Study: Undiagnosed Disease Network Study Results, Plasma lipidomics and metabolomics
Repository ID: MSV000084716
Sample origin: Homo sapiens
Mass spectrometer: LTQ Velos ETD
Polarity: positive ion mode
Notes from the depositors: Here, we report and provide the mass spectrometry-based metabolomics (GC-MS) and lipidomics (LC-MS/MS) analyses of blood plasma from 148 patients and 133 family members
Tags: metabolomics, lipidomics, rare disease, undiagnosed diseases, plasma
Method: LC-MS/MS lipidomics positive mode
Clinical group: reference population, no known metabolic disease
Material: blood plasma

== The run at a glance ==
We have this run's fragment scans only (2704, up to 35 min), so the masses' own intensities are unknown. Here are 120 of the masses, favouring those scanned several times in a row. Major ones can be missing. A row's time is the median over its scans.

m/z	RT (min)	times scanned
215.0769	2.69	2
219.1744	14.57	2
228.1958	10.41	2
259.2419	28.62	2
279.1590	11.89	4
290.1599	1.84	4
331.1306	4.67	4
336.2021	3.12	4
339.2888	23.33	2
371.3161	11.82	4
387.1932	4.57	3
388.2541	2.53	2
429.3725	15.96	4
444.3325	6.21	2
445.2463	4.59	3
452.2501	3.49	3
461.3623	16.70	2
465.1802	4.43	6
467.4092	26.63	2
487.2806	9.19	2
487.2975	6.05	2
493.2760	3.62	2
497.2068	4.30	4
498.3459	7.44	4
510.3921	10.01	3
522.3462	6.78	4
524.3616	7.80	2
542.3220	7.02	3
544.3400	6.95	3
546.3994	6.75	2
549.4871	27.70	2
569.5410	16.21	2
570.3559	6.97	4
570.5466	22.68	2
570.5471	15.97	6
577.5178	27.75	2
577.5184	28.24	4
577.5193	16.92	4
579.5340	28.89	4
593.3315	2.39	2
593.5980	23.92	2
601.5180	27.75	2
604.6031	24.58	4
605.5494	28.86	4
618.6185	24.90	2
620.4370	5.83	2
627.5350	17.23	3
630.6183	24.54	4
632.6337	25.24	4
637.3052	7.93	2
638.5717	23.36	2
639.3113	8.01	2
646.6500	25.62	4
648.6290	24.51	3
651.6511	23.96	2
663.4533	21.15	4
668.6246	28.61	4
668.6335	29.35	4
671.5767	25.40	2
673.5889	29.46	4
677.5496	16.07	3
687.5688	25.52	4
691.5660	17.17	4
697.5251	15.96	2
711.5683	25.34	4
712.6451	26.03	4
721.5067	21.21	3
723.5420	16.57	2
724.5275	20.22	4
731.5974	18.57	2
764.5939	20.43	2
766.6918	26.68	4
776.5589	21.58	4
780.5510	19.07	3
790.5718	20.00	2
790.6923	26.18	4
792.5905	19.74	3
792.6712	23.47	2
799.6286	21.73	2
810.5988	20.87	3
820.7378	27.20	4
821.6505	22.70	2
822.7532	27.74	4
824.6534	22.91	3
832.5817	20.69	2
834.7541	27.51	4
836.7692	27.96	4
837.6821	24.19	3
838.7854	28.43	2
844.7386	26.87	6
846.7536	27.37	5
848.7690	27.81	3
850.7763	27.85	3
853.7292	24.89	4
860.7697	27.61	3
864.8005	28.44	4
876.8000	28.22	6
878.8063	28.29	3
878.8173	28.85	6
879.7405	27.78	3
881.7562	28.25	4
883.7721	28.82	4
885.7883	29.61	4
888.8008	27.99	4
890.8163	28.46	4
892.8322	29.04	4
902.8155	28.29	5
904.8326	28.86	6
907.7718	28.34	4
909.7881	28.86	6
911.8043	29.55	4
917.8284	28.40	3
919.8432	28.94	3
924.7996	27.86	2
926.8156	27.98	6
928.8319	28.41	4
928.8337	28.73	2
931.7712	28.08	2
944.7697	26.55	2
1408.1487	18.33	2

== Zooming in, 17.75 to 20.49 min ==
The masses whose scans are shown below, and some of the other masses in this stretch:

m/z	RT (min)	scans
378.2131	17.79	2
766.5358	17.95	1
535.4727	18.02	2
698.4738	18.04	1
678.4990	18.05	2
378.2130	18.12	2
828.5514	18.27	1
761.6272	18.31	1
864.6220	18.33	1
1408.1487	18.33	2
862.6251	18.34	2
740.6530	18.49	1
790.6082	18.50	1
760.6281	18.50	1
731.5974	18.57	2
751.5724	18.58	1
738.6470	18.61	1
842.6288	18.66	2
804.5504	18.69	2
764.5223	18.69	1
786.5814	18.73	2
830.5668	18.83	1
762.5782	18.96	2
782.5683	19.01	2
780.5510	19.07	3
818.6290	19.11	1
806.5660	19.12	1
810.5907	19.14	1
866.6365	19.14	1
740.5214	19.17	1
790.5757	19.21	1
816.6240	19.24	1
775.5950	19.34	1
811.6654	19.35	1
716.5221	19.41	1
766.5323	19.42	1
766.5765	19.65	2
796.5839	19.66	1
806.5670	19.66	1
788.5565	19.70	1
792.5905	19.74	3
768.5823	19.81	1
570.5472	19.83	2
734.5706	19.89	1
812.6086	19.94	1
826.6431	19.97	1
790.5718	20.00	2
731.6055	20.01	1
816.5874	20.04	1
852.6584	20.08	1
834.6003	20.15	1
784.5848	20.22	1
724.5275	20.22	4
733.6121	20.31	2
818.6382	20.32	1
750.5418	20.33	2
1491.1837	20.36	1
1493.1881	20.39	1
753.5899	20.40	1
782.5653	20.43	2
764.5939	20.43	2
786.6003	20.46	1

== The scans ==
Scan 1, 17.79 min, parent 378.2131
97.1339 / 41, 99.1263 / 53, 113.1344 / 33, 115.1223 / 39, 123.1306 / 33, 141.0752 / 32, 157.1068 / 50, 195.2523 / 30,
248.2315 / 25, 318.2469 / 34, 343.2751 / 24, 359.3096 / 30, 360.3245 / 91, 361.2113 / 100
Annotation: Tentative composition C17H32NO8+. A better scan would help confirm this. Some main peaks are unassigned, so the spectrum may be mixed.

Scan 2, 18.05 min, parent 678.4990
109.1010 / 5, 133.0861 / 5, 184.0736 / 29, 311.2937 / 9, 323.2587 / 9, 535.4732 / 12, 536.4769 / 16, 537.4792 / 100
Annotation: Tentative composition C36H71NO8P+. What was isolated is the M+2 isotope of that ion. (p = 0.70)

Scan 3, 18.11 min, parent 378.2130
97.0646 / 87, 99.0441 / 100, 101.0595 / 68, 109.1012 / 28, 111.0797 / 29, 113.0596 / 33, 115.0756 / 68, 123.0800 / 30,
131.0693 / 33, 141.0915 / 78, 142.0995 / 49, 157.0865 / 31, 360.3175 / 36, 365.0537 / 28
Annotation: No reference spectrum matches. Ranked ion formulas (unconfirmed): C17H32NO8+, score 0.28. Small ions: 157.0865 C8H13O3+, 141.0915 C8H13O2+, 115.0756 C6H11O2+, 113.0596 C6H9O2+, 109.1012 C8H13+, 101.0595 C5H9O2+, 99.0441 C5H7O2+, 97.0646 C6H9O+.

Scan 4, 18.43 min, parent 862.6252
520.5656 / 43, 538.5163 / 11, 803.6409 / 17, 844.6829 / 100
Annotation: The ion is C46H88NO13+. A better scan would help confirm this. Some main peaks are unassigned, so the spectrum may be mixed.

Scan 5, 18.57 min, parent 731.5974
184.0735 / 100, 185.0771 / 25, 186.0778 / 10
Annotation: Tentative composition C41H82N2O6P+. What was isolated is the M+2 isotope of that ion. (p = 0.52)

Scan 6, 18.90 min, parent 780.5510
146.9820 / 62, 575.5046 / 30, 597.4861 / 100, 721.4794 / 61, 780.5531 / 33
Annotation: C42H80NNaO8P+; most likely C42H80NO8P as [M+Na]+. No structure assigned. (p = 0.83).
Assigned peaks:
  m/z 146.9820 C2H5NaO4P+
  m/z 575.5046 C37H67O4+
  m/z 721.4794 C39H71NaO8P+
  m/z 780.5531 C42H80NNaO8P+ (precursor)

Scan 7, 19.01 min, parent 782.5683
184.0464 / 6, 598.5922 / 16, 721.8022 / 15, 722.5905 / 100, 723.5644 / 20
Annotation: Tentative composition C44H81NO8P+.

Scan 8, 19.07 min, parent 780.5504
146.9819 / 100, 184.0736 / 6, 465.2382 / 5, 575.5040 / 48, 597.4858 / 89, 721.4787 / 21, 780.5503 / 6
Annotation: C42H80NNaO8P+; most likely C42H80NO8P as [M+Na]+. No structure assigned. (p = 0.83).
Assigned peaks:
  m/z 146.9819 C2H5NaO4P+
  m/z 465.2382 C23H39NaO6P+
  m/z 575.5040 C37H67O4+
  m/z 721.4787 C39H71NaO8P+
  m/z 780.5503 C42H80NNaO8P+ (precursor)

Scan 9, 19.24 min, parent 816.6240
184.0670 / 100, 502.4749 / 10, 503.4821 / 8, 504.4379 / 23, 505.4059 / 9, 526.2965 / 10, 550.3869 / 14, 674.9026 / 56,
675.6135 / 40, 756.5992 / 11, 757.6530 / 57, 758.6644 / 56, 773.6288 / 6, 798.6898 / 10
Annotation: Tentative composition C44H87N3O8P+. Another ion of the same compound would help confirm this. Some main peaks are unassigned, so the spectrum may be mixed.

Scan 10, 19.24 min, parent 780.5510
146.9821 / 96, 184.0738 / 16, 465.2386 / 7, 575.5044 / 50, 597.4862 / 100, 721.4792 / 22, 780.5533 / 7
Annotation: C42H80NNaO8P+; most likely C42H80NO8P as [M+Na]+. No structure assigned. (p = 0.83).
Assigned peaks:
  m/z 146.9821 C2H5NaO4P+
  m/z 465.2386 C23H39NaO6P+
  m/z 575.5044 C37H67O4+
  m/z 721.4792 C39H71NaO8P+
  m/z 780.5533 C42H80NNaO8P+ (precursor)

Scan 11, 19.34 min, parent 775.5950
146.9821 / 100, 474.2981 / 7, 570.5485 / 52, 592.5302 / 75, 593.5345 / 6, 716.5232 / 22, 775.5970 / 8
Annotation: Tentative composition C42H84N2O8P+. (p = 0.80). Likely class: Glycerophospholipids. A better scan would help confirm this.
Assigned peaks:
  m/z 474.2981 C24H45NO6P+
  m/z 592.5302 C37H70NO4+
  m/z 716.5232 C39H75NO8P+
  m/z 775.5970 C42H84N2O8P+ (precursor)

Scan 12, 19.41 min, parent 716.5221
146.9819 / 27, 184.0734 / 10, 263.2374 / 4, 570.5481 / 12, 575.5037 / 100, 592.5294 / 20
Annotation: Tentative composition C39H75NO8P+. (p = 0.89). Likely class: Glycerophospholipids. A better scan would help confirm this.
Assigned peaks:
  m/z 184.0734 C5H15NO4P+
  m/z 263.2374 C18H31O+
  m/z 570.5481 C35H72NO4+
  m/z 575.5037 C37H67O4+
  m/z 592.5294 C37H70NO4+

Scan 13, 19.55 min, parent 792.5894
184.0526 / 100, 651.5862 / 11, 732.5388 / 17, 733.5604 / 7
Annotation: Tentative composition C46H83NO7P+. (p = 0.85).
Assigned peaks:
  m/z 651.5862 C41H80O3P+

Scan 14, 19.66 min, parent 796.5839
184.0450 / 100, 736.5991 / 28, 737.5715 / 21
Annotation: Tentative composition C45H83NO8P+. A better scan would help confirm this.

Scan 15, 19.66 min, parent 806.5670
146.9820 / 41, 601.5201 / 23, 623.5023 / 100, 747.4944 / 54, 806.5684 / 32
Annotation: Likely the lipid PC 36:3 (C44H82NO8P, [M+Na]+). (p = 0.83).
Assigned peaks:
  m/z 146.9820 C2H5NaO4P+
  m/z 601.5201 C39H69O4+
  m/z 747.4944 C41H73NaO8P+
  m/z 806.5684 C44H82NNaO8P+ (precursor)

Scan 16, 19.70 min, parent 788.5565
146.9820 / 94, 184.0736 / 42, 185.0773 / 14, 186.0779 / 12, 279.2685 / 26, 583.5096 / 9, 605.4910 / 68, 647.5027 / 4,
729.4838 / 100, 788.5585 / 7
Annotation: [M+Na]+ of PC O-36:5, C44H80NO7P. (p = 0.91).
Assigned peaks:
  m/z 146.9820 C2H5NaO4P+
  m/z 279.2685 C19H35O+
  m/z 583.5096 C39H67O3+
  m/z 729.4838 C41H71NaO7P+
  m/z 788.5585 C44H80NNaO7P+ (precursor)

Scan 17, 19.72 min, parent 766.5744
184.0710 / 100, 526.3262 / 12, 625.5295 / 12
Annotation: Elutes with scan 16, and the two masses fit one molecule, C44H80NO7P, as [M+Na]+ there and [M+H]+ here. So this ion is probably C44H81NO7P+.

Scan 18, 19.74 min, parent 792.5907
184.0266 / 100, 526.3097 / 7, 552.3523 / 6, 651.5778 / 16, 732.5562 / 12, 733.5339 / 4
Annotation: Tentative composition C46H83NO7P+. A better scan would help confirm this.

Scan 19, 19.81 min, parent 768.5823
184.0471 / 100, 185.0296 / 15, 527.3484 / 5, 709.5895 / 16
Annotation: Tentative composition C44H81NO7P+. What was isolated is the M+2 isotope of that ion.

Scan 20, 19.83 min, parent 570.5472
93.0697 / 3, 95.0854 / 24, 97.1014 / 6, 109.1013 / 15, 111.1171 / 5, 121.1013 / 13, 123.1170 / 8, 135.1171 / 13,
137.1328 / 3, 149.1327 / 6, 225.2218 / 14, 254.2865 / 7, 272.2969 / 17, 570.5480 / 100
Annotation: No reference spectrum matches. No confident formula. Small ions: 149.1327 C11H17+, 137.1328 C10H17+, 135.1171 C10H15+, 123.1170 C9H15+, 121.1013 C9H13+, 111.1171 C8H15+, 109.1013 C8H13+, 97.1014 C7H13+, 95.0854 C7H11+, 93.0697 C7H9+.

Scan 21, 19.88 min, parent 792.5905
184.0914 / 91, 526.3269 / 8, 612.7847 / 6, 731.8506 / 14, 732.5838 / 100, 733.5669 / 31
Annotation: Tentative composition C46H83NO7P+. A better scan would help confirm this. Some main peaks are unassigned, so the spectrum may be mixed.

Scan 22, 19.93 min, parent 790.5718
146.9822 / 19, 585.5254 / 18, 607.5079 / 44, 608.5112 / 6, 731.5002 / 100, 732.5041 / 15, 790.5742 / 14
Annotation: C44H82NNaO7P+; most likely C44H82NO7P as [M+Na]+. No structure assigned. (p = 0.77).
Assigned peaks:
  m/z 146.9822 C2H5NaO4P+
  m/z 585.5254 C39H69O3+
  m/z 731.5002 C41H73NaO7P+
  m/z 790.5742 C44H82NNaO7P+ (precursor)

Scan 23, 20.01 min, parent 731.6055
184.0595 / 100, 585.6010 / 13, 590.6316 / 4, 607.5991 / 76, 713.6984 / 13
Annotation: Tentative composition C41H84N2O6P+. A better scan would help confirm this.

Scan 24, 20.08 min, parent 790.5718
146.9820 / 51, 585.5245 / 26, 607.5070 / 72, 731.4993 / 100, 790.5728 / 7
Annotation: C44H82NNaO7P+; most likely C44H82NO7P as [M+Na]+. No structure assigned. (p = 0.75). Likely class: Glycerophospholipids.
Assigned peaks:
  m/z 146.9820 C2H5NaO4P+
  m/z 731.4993 C41H73NaO7P+
  m/z 790.5728 C44H82NNaO7P+ (precursor)

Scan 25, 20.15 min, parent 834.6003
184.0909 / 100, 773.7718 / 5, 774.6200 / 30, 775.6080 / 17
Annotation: Tentative composition C48H85NO8P+. Some main peaks are unassigned, so the spectrum may be mixed.

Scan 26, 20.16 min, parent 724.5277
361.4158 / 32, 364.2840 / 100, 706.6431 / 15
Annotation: Tentative composition C41H75NO7P+. A better scan would help confirm this. (p = 0.74).
Assigned peaks:
  m/z 364.2840 C22H38NO3+

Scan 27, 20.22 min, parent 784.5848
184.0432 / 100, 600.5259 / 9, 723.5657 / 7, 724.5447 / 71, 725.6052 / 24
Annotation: Tentative composition C44H83NO8P+. (p = 0.73)

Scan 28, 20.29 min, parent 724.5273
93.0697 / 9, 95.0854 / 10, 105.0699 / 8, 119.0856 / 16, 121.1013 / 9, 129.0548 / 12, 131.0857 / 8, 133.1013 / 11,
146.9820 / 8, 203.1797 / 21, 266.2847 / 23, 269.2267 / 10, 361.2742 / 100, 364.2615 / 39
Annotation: The ion is C41H75NO7P+. (p = 1.00). Likely class: Glycerophospholipids.
Assigned peaks:
  m/z 93.0697 C7H9+
  m/z 95.0854 C7H11+
  m/z 105.0699 C8H9+
  m/z 119.0856 C9H11+
  m/z 121.1013 C9H13+
  m/z 129.0548 C6H9O3+
  m/z 131.0857 C10H11+
  m/z 133.1013 C10H13+
  m/z 203.1797 C15H23+
  m/z 266.2847 C18H36N+
  m/z 269.2267 C20H29+
  m/z 361.2742 C23H37O3+
  m/z 364.2615 C18H39NO4P+

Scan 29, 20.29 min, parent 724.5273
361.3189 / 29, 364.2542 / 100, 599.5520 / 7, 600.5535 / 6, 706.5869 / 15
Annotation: The ion is C41H75NO7P+. (p = 0.98) Likely class: Glycerophospholipids. A better scan would help confirm this.

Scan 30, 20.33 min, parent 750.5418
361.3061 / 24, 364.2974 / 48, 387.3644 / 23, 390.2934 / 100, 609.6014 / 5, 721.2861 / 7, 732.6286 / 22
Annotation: Tentatively the lipid PE 38:4 (C43H78NO8P, [M+H-H2O]+). (p = 0.63).
Assigned peaks:
  m/z 364.2974 C19H43NO3P+

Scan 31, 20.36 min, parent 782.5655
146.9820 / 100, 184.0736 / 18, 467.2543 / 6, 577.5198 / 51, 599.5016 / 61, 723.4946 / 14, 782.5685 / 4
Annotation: [M+Na]+ of PC 34:1, C42H82NO8P. (p = 0.97).
Assigned peaks:
  m/z 146.9820 C2H5NaO4P+
  m/z 467.2543 C23H41NaO6P+
  m/z 577.5198 C37H69O4+
  m/z 723.4946 C39H73NaO8P+
  m/z 782.5685 C42H82NNaO8P+ (precursor)

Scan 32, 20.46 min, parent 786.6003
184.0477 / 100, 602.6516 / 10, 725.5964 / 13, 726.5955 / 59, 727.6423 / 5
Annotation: Tentative composition C44H85NO8P+. Some main peaks are unassigned, so the spectrum may be mixed.

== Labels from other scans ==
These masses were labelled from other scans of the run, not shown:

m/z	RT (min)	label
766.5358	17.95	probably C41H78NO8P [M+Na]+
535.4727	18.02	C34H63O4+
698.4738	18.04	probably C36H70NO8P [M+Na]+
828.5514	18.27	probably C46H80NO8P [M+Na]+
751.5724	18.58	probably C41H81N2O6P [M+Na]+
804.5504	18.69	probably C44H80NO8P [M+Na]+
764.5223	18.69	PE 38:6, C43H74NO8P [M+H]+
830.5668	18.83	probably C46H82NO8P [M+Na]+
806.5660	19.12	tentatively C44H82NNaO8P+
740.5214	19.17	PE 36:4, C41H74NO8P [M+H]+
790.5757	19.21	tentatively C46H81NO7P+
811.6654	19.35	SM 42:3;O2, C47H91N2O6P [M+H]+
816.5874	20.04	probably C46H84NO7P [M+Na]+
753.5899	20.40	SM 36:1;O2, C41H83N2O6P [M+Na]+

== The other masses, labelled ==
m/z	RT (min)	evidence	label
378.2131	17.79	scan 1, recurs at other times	tentatively C17H32NO8+ (the spectrum may be mixed) (perhaps background, or a peak's tail)
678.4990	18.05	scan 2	perhaps an isotope peak of C36H71NO8P+
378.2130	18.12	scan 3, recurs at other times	no label (perhaps background, or a peak's tail)
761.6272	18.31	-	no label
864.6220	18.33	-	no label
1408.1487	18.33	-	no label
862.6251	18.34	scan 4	probably C46H88NO13+ (the spectrum may be mixed)
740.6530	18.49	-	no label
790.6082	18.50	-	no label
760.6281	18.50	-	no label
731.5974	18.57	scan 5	perhaps an isotope peak of C41H82N2O6P+
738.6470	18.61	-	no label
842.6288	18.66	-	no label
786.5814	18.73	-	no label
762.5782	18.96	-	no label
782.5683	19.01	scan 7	tentatively C44H81NO8P+
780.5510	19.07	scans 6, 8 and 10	probably C42H80NO8P [M+Na]+
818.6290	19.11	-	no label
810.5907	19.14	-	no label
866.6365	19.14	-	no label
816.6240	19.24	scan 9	tentatively C44H87N3O8P+ (the spectrum may be mixed)
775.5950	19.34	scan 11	tentatively C42H84N2O8P+
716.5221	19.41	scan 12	tentatively C39H75NO8P+
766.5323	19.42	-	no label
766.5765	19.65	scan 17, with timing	probably [M+H]+ of the molecule that gives 788.5565 (PC O-36:5)
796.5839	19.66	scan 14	tentatively C45H83NO8P+
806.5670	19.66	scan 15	likely PC 36:3, C44H82NO8P [M+Na]+
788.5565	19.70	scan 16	PC O-36:5, C44H80NO7P [M+Na]+
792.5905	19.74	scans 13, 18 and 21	tentatively C46H83NO7P+
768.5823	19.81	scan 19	perhaps an isotope peak of C44H81NO7P+
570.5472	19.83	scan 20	no label
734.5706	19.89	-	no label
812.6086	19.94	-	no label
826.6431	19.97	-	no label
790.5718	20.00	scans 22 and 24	probably C44H82NO7P [M+Na]+
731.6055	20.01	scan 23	tentatively C41H84N2O6P+
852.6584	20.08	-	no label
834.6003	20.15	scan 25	tentatively C48H85NO8P+ (the spectrum may be mixed)
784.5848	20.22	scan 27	tentatively C44H83NO8P+
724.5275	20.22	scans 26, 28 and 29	tentatively C41H75NO7P+
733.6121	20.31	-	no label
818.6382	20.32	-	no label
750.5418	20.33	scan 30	tentatively PE 38:4, C43H78NO8P [M+H-H2O]+
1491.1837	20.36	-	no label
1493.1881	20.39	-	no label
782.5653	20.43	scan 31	PC 34:1, C42H82NO8P [M+Na]+
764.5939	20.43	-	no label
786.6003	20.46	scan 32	tentatively C44H85NO8P+ (the spectrum may be mixed)

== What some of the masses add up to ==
- At 19.70 min, 2 masses probably come from one molecule, PC O-36:5 (C44H80NO7P): 788.5565 [M+Na]+ and 766.5765 [M+H]+.